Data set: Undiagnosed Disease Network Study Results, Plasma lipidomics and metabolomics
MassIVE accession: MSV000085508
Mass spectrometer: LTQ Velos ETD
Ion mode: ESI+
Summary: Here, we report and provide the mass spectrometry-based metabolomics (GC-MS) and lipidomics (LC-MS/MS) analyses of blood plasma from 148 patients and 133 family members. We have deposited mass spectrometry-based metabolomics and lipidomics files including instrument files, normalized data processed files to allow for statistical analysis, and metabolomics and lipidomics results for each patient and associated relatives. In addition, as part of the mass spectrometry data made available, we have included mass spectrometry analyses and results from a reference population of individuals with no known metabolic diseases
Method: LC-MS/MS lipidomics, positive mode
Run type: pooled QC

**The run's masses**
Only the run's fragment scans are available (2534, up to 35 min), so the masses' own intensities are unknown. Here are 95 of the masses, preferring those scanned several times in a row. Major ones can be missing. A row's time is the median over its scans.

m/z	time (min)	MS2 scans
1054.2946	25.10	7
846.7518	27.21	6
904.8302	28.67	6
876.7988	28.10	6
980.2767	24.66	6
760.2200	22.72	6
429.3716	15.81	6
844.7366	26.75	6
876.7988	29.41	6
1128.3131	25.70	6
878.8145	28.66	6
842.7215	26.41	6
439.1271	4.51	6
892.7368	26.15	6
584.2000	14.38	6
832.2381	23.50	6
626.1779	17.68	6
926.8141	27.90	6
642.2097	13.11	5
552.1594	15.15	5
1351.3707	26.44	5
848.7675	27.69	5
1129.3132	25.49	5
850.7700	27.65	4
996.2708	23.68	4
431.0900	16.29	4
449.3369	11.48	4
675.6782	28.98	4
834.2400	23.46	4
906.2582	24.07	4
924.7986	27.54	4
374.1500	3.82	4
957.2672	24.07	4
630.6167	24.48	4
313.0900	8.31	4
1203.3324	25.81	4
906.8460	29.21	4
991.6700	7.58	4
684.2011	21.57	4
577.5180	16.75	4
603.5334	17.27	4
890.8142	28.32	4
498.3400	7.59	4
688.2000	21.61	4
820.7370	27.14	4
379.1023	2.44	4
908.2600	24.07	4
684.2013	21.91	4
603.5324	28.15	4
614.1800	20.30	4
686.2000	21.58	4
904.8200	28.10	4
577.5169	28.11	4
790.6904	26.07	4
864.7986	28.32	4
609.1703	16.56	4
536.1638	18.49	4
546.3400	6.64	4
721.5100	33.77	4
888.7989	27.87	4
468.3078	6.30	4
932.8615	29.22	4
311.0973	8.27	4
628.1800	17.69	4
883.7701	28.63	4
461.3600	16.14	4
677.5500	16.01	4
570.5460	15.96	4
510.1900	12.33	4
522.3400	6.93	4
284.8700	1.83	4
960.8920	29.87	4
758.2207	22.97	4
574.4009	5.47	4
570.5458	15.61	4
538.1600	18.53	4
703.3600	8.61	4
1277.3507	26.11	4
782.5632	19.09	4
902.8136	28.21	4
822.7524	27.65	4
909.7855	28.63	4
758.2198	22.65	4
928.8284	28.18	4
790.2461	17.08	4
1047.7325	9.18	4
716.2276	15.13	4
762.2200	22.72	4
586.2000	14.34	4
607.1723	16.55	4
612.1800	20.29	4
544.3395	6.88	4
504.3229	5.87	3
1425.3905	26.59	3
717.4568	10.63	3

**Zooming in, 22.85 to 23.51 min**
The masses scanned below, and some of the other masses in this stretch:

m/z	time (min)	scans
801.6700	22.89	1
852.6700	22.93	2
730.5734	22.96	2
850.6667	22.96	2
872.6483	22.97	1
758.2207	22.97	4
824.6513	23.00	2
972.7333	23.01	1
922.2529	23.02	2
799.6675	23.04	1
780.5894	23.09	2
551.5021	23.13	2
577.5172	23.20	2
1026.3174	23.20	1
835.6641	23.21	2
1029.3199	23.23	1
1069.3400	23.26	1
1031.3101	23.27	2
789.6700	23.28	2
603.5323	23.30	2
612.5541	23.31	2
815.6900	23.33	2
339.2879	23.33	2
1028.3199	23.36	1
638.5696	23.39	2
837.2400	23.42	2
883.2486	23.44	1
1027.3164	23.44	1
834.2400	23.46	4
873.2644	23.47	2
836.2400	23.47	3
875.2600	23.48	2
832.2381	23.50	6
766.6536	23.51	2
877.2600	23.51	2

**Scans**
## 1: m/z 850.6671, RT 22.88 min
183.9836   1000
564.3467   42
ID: Tentative composition C50H93NO7P+. A better scan would help confirm this. Much of the strong signal is not assigned to this ion.

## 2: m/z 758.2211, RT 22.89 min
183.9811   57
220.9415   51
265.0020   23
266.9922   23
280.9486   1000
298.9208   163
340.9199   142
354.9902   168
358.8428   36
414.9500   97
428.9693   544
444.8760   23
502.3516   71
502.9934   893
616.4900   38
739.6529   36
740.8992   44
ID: Likely siloxane background ion. A better scan would help confirm this. Estimated probability 0.93.

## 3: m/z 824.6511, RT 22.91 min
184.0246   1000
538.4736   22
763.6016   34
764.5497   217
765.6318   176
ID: Tentative composition C48H91NO7P+. A better scan would help confirm this.

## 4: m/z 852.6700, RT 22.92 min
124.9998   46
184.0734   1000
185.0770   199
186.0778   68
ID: A weak lead: PC O-42:5, C50H92NO7P, [M+H]+. The selected precursor is its M+2 isotope peak. Estimated probability 0.68.

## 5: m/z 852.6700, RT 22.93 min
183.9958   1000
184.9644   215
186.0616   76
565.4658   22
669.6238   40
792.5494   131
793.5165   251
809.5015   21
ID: Tentative composition C50H93NO7P+. The selected precursor is its M+2 isotope peak.

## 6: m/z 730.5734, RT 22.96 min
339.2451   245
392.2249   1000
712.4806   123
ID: Tentative composition C41H81NO7P+. A better scan would help confirm this.

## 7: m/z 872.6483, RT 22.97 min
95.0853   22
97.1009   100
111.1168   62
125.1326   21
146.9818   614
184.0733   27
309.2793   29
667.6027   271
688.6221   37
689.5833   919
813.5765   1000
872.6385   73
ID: Likely formula C50H92NO7P ([M+Na]+, ion C50H92NNaO7P+). Estimated probability 0.97.
Assigned peaks:
- 813.5765: C47H83NaO7P+
- 667.6027: C45H79O3+
- 146.9818: C2H5NaO4P+
- 111.1168: C8H15+
- 97.1009: C7H13+

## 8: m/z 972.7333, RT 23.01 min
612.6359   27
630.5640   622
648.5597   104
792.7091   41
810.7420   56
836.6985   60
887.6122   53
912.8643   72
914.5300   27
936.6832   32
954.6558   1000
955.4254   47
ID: Tentative composition C54H102NO13+. A better scan would help confirm this.

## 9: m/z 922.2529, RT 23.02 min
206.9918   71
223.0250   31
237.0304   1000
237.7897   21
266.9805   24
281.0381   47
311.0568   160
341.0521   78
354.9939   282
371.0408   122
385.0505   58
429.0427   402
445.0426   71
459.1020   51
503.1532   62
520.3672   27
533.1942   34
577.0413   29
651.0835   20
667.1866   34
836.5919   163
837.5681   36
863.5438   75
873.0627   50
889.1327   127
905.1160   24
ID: Likely siloxane background ion. A better scan would help confirm this. Estimated probability 0.93.

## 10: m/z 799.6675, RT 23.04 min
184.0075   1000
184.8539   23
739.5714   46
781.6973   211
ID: Likely formula C46H91N2O6P ([M+H]+, ion C46H92N2O6P+). A better scan would help confirm this. Estimated probability 0.75.

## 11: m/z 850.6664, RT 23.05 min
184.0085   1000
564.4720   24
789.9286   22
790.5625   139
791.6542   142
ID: Appears at about the same time as scan 7, and together they fit one molecule, C50H92NO7P, as [M+Na]+ there and [M+H]+ here. That would make the ion C50H93NO7P+.

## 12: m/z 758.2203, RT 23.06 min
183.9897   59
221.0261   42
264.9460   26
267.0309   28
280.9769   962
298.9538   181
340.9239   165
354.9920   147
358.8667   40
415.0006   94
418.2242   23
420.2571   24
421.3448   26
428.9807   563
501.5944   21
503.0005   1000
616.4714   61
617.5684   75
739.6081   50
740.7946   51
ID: Likely siloxane background ion. A better scan would help confirm this. Estimated probability 0.93.

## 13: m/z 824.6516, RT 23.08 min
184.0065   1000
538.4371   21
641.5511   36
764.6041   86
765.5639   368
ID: Tentative composition C48H91NO7P+. A better scan would help confirm this. Estimated probability 0.70.

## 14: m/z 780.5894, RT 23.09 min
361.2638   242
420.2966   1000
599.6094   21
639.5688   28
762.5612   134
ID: Tentative composition C45H83NO7P+. A better scan would help confirm this.

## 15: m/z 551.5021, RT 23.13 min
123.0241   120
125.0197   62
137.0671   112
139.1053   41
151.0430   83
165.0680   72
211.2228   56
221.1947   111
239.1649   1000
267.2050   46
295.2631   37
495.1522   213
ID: Tentative composition C35H67O4+. Estimated probability 0.59.
Assigned peaks:
- 239.1649: C14H23O3+

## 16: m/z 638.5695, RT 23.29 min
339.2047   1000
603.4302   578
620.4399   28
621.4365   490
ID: Tentative composition C39H76NO5+. A better scan would help confirm this. Much of the strong signal is not assigned to this ion.

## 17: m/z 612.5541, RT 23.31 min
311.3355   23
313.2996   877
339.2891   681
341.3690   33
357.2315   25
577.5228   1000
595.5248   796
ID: Tentative composition C37H74NO5+.

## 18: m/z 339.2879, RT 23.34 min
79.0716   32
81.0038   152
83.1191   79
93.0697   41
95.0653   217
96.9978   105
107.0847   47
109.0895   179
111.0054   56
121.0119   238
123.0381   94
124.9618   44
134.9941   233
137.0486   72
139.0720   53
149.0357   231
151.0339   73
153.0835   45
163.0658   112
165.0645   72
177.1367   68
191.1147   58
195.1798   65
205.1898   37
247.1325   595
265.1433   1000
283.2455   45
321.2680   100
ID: Composition C21H39O3+; not identified further. A better scan would help confirm this. Much of the strong signal is not assigned to this ion.

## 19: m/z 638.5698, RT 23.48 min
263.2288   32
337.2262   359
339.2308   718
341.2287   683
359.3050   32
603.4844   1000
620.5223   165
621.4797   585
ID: Tentative composition C39H76NO5+.

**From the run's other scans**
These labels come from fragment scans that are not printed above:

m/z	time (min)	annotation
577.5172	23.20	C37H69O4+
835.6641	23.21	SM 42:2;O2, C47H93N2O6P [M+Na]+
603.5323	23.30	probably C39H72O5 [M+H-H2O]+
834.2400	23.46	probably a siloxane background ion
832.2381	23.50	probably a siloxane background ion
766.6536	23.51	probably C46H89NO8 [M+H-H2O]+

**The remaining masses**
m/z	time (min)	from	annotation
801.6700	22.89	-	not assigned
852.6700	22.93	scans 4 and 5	perhaps an isotope peak of C50H93NO7P+
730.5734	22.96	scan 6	tentatively C41H81NO7P+
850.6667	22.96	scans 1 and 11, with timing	probably [M+H]+ of the molecule that gives 872.6483 (C50H92NO7P)
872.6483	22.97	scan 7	probably C50H92NO7P [M+Na]+
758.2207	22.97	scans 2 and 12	probably a siloxane background ion
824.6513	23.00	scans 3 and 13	tentatively C48H91NO7P+
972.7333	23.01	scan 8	tentatively C54H102NO13+
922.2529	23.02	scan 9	probably a siloxane background ion
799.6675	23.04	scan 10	probably C46H91N2O6P [M+H]+
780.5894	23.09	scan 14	tentatively C45H83NO7P+
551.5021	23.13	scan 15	tentatively C35H67O4+
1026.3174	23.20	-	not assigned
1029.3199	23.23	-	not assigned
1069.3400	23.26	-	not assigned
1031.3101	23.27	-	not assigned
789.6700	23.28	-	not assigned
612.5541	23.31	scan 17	tentatively C37H74NO5+
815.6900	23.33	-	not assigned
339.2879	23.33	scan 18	probably C21H39O3+ (the spectrum may be mixed)
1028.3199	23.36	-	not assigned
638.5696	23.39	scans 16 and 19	tentatively C39H76NO5+ (the spectrum may be mixed)
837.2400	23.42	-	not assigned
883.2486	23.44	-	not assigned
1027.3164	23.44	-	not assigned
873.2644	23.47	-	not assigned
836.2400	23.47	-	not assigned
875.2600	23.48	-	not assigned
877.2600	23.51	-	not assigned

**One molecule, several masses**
- At 22.97 min, 2 masses probably come from one molecule, C50H92NO7P: 872.6483 [M+Na]+ and 850.6667 [M+H]+.